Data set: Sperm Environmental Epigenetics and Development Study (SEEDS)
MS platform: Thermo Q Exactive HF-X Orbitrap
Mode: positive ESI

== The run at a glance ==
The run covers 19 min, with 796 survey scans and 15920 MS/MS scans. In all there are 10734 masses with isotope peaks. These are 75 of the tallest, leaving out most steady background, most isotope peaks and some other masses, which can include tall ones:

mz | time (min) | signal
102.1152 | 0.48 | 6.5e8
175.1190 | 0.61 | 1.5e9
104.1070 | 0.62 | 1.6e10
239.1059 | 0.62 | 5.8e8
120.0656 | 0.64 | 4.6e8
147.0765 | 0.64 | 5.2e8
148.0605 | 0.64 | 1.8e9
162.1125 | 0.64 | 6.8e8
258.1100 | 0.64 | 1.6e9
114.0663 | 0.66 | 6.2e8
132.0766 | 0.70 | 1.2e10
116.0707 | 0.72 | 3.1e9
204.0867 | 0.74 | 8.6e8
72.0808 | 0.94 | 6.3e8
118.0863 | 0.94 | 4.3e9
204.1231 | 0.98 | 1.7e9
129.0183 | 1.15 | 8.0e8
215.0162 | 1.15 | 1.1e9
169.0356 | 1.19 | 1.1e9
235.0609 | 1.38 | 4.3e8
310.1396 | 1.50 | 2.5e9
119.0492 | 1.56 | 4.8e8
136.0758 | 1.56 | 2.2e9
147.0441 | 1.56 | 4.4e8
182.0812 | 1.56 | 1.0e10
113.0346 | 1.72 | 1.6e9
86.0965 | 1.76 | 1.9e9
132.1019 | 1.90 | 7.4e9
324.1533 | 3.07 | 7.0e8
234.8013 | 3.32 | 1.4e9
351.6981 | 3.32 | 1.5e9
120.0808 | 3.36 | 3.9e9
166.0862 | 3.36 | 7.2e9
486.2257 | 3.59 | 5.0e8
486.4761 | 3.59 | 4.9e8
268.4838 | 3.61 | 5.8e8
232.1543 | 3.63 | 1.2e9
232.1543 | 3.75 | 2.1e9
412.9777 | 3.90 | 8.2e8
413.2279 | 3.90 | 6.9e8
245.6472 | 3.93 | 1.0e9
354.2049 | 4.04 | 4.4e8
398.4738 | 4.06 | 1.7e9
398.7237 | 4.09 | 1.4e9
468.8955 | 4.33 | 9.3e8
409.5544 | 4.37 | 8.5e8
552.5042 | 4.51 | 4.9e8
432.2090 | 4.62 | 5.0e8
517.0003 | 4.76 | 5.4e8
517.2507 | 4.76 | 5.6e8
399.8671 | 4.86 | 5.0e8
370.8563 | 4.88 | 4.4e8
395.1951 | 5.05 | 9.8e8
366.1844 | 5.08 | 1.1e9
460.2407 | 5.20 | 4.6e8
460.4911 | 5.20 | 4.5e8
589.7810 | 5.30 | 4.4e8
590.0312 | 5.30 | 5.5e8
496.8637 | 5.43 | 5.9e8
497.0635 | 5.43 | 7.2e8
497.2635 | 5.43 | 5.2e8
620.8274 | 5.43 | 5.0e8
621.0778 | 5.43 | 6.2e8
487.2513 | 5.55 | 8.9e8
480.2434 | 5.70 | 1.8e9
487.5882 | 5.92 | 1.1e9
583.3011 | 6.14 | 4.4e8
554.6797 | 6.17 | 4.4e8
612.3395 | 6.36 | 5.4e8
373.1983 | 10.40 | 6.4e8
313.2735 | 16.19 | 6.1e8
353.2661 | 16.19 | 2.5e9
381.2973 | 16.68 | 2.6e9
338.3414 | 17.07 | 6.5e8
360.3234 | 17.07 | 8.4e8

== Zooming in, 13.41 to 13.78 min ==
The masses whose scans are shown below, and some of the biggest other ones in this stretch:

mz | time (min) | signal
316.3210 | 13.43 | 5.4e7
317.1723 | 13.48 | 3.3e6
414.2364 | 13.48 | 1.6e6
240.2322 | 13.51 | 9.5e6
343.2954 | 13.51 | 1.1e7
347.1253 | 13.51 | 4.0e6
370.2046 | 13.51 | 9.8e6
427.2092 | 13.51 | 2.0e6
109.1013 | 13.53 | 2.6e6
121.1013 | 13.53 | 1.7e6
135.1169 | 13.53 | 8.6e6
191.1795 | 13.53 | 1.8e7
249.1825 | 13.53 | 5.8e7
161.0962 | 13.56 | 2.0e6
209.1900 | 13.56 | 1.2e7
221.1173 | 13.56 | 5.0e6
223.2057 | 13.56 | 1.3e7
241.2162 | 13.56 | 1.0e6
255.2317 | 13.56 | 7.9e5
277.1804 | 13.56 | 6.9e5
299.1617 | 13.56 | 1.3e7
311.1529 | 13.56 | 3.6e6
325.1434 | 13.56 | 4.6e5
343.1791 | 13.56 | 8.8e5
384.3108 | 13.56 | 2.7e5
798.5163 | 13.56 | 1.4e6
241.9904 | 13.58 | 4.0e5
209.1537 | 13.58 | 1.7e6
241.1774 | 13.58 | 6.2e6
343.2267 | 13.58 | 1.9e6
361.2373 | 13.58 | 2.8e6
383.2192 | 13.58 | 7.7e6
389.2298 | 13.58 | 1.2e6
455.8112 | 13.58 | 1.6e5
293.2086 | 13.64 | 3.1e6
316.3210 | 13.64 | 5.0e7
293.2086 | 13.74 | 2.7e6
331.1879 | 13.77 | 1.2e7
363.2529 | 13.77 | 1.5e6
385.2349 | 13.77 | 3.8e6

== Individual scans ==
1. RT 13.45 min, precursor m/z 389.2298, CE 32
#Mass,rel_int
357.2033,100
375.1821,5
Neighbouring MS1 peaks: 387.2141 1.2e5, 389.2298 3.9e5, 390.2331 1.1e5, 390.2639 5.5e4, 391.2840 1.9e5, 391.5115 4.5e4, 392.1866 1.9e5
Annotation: Ion formula probably C21H34NaO5+.
Peak formulas, by exact mass: 357.2033 C20H30NaO4+ (loss of CH4O)

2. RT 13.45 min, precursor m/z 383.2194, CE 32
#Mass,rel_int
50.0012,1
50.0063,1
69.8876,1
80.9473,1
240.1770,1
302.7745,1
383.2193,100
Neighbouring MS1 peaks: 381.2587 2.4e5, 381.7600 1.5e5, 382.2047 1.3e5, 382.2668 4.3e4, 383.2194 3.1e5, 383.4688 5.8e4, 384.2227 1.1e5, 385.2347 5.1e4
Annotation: Ion formula probably C22H32NaO4+. A better scan would help confirm this.

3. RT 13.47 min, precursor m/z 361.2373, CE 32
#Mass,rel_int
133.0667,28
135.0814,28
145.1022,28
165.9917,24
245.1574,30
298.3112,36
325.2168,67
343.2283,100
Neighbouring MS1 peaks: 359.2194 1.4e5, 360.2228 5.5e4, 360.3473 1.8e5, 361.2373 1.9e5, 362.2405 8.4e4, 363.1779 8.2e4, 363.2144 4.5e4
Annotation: Ion formula C22H33O4+; adduct and structure open.
Possible structures for C22H32O4 [M+H]+ (probability): 2-beta-hydroxymedroxyprogesterone, CC(=O)C1(O)CCC2C3CC(C)C4=CC(=O)C(O)CC4(C)C3CCC21C 0.12; something else 0.88
Peak formulas, by exact mass: 135.0814 C9H11O+; 145.1022 C11H13+; 325.2168 C22H29O2+ (loss of 2 H2O); 343.2283 C22H31O3+ (loss of H2O)

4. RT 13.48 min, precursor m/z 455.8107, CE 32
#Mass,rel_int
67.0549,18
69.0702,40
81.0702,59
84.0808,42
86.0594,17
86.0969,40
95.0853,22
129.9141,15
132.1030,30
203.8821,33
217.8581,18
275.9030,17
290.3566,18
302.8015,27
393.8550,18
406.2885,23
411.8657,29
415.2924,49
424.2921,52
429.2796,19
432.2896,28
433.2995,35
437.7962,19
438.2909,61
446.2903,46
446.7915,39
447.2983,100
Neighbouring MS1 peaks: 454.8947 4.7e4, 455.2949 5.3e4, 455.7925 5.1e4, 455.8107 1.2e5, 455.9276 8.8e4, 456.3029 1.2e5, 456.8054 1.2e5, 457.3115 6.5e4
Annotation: By mass alone: 95.0853 C7H11+, 86.0969 C5H12N+, 84.0808 C5H10N+, 81.0702 C6H9+, 69.0702 C5H9+, 67.0549 C5H7+. Often a marker: 86.0969 (leucine or isoleucine immonium), 84.0808 (lysine or pipecolate immonium); isomers are possible. No confident formula. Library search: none. The spectrum may be mixed.

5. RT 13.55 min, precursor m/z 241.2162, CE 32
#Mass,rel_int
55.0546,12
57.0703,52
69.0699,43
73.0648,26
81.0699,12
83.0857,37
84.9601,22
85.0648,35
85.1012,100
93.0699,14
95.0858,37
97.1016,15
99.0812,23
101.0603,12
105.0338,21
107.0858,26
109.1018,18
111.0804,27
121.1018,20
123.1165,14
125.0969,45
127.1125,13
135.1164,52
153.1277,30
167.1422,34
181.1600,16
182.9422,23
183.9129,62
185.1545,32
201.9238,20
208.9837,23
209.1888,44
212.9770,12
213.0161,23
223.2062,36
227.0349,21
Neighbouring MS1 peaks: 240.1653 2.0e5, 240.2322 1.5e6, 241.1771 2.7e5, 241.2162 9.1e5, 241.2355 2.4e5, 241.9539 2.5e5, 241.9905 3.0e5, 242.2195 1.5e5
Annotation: C15H29O2+; most likely C15H28O2 as [M+H]+. No structure assigned. The spectrum may be mixed.
Peak formulas, by exact mass: 55.0546 C4H7+; 57.0703 C4H9+; 69.0699 C5H9+; 73.0648 C4H9O+; 81.0699 C6H9+; 83.0857 C6H11+; 85.0648 C5H9O+; 85.1012 C6H13+; 93.0699 C7H9+; 95.0858 C7H11+; 97.1016 C7H13+; 99.0812 C6H11O+; 101.0603 C5H9O2+; 107.0858 C8H11+; 109.1018 C8H13+; 111.0804 C7H11O+; 121.1018 C9H13+; 123.1165 C9H15+; 125.0969 C8H13O+; 127.1125 C8H15O+; 153.1277 C10H17O+ (loss of C5H12O); 167.1422 C11H19O+ (loss of C4H10O); 185.1545 C11H21O2+ (loss of C4H8); 223.2062 C15H27O+ (loss of H2O)

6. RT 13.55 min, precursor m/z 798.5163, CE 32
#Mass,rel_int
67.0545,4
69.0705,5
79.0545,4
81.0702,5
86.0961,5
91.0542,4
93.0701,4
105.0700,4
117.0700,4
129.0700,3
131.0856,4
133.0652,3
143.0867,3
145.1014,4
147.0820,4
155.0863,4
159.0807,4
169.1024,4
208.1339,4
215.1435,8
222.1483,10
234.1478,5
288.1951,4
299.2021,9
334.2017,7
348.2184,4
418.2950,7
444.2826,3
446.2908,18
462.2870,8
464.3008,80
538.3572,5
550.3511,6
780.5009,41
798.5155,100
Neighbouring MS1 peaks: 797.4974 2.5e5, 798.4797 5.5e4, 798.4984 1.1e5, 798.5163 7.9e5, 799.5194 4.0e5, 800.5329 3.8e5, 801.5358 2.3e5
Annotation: By mass alone: 131.0856 C10H11+, 117.0700 C9H9+, 105.0700 C8H9+, 91.0542 C7H7+, 86.0961 C5H12N+, 81.0702 C6H9+, 69.0705 C5H9+. No confident formula. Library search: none.

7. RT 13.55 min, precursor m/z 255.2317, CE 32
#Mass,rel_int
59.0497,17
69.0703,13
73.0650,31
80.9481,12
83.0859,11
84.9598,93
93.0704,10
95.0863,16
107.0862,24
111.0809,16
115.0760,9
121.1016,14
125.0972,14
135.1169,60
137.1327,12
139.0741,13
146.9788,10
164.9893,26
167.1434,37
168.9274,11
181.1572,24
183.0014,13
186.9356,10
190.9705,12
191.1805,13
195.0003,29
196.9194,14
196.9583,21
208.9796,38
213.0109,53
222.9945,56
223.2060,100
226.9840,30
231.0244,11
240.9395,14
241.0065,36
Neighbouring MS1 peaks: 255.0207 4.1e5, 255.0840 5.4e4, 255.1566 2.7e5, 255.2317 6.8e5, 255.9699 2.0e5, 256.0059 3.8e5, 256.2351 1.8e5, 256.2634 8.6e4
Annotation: Ion formula C16H31O2+; adduct and structure open. A better scan would help confirm this. The spectrum may be mixed.

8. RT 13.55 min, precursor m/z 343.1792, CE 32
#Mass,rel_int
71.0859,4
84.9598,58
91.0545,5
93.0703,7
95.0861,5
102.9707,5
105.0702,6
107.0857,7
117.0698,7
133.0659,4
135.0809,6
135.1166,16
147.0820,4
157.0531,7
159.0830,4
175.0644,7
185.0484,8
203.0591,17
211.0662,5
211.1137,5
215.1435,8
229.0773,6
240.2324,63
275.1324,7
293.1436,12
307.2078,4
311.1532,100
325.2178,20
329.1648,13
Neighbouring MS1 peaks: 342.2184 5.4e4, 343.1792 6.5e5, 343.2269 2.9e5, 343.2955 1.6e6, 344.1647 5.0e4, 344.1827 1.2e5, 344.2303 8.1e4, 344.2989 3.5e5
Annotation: Mass differences fit CH4O to 311.1532. By mass alone: 135.1166 C10H15+, 135.0809 C9H11O+, 117.0698 C9H9+, 107.0857 C8H11+, 105.0702 C8H9+, 93.0703 C7H9+. No confident formula. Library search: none. The spectrum may be mixed.

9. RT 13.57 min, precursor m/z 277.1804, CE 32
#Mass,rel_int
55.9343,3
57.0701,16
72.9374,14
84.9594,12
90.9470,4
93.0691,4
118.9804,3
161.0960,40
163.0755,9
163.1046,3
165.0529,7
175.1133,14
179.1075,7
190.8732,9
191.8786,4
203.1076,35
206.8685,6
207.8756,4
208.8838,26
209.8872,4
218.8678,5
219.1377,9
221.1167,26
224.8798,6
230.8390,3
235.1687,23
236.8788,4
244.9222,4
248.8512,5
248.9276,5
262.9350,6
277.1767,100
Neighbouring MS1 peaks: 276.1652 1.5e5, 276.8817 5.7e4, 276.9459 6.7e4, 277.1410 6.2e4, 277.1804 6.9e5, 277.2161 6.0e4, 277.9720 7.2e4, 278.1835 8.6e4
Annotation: Tentative formulas, best first: C17H25O3+, score 0.74. Assuming C17H25O3+: assigned product ions: 235.1687 C15H23O2+, 221.1167 C13H17O3+, 219.1377 C14H19O2+, 203.1076 C13H15O2+, 179.1075 C11H15O2+, 163.0755 C10H11O2+, 161.0960 C11H13O+, 93.0691 C7H9+, 57.0701 C4H9+. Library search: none.

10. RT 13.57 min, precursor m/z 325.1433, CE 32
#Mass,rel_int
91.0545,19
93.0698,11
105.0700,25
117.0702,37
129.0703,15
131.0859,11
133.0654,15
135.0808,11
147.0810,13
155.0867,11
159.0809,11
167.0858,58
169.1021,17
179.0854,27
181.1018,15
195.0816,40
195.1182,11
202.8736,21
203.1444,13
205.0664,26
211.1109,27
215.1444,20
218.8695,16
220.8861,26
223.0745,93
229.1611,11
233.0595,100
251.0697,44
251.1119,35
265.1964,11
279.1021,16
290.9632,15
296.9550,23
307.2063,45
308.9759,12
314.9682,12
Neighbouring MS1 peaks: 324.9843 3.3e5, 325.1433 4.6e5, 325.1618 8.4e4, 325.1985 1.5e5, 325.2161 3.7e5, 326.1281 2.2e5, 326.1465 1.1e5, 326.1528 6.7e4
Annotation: C20H21O4+; most likely C20H20O4 as [M+H]+. No structure assigned. The spectrum may be mixed.

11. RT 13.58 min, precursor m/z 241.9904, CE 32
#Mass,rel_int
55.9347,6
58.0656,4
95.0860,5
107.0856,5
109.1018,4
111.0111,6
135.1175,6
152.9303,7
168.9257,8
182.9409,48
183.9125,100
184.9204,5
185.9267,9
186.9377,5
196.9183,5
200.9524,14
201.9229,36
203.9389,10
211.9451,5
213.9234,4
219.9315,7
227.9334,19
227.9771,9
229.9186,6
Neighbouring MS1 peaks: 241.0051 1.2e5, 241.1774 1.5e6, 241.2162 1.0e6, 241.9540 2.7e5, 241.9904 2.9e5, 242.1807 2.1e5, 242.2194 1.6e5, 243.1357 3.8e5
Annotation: Reads as inorganic or metal-containing ion. The spectrum may be mixed.

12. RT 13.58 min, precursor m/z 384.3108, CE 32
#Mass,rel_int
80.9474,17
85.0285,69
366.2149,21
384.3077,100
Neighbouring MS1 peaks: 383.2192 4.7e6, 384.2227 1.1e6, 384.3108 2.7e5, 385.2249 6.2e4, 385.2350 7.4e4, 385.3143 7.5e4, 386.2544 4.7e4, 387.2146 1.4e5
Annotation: Ion formula probably C22H42NO4+. Likely class: Fatty Acyls. The spectrum may be mixed.
Peak formulas, by exact mass: 85.0285 C4H5O2+; 384.3077 C22H42NO4+ precursor

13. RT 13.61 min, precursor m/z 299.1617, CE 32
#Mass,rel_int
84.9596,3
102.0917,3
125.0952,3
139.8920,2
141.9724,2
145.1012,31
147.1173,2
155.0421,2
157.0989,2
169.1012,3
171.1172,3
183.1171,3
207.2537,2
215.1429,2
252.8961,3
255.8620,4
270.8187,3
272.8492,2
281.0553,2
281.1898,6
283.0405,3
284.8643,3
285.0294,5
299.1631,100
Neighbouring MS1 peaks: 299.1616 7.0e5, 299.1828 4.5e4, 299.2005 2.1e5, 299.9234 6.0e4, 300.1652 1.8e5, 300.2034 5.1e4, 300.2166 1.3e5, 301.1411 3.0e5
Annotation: Ion formula C17H24NaO3+; adduct and structure open. A better scan would help confirm this.
Possible structures for C17H24O3 [M+Na]+ (probability): cyclandelate, CC1CC(OC(=O)C(O)c2ccccc2)CC(C)(C)C1 0.24; something else 0.76
Peak formulas, by exact mass: 145.1012 C11H13+; 147.1173 C11H15+; 169.1012 C13H13+; 171.1172 C13H15+; 183.1171 C14H15+; 215.1429 C15H19O+ (loss of C2H5NaO2); 299.1631 C17H24NaO3+ precursor

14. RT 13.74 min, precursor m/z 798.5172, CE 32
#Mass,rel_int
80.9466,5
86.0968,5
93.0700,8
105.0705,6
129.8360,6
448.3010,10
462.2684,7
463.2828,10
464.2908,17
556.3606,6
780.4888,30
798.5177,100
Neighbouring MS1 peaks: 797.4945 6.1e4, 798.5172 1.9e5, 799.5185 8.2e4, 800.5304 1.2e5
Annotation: By mass alone: 105.0705 C8H9+, 93.0700 C7H9+, 86.0968 C5H12N+. Often a marker: 86.0968 (leucine or isoleucine immonium); isomers are possible. No confident formula. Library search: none.

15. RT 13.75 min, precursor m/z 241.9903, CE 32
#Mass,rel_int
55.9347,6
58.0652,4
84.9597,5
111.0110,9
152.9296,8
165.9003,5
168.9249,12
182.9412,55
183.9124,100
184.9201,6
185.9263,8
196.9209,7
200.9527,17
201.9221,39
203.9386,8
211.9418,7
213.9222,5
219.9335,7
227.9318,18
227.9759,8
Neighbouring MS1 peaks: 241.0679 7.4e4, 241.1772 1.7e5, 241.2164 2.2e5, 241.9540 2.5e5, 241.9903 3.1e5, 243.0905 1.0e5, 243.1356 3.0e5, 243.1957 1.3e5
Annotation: Reads as inorganic or metal-containing ion.

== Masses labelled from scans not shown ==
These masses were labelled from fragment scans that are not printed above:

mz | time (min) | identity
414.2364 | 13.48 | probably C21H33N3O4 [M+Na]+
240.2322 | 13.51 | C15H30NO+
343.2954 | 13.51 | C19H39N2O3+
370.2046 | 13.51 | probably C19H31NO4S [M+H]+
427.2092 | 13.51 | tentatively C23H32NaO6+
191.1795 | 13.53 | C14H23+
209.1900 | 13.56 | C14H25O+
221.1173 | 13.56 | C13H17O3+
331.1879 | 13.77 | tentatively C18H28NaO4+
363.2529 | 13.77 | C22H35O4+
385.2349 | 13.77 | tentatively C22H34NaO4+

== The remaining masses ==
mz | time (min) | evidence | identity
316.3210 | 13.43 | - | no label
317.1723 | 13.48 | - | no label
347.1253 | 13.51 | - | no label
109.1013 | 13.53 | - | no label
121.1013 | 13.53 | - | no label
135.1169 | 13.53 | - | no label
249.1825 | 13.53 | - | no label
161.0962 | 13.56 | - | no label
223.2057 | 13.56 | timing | probably [M+H-H2O]+ of the molecule that gives 241.2162 (C15H28O2)
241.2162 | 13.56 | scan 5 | probably C15H28O2 [M+H]+ (the spectrum may be mixed)
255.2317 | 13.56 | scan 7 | probably C16H31O2+ (the spectrum may be mixed)
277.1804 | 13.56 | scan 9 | no label
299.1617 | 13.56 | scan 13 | probably C17H24NaO3+
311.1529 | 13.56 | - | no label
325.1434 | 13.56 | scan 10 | probably C20H20O4 [M+H]+ (the spectrum may be mixed)
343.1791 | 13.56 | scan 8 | no label
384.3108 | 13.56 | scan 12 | tentatively C22H42NO4+ (the spectrum may be mixed)
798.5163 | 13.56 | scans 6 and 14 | no label
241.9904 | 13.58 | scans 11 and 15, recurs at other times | probably an inorganic or metal-containing ion (perhaps background, or a peak's tail)
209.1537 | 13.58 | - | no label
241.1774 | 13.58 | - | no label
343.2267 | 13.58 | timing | probably [M+H-H2O]+ of the molecule that gives 361.2373 (C22H32O4)
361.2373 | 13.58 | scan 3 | C22H33O4+, which with 383.2192 and 343.2267 fits [M+H]+ of C22H32O4
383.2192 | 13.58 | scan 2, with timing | probably [M+Na]+ of the molecule that gives 361.2373 (C22H32O4)
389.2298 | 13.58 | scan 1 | tentatively C21H34NaO5+
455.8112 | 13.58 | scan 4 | no label
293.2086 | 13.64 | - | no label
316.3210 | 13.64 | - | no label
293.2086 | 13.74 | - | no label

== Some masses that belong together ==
- At 13.56 min, 2 masses probably come from one molecule, C15H28O2: 241.2162 [M+H]+ and 223.2057 [M+H-H2O]+.
- At 13.58 min, 3 masses probably come from one molecule, C22H32O4: 361.2373 [M+H]+, 383.2192 [M+Na]+ and 343.2267 [M+H-H2O]+.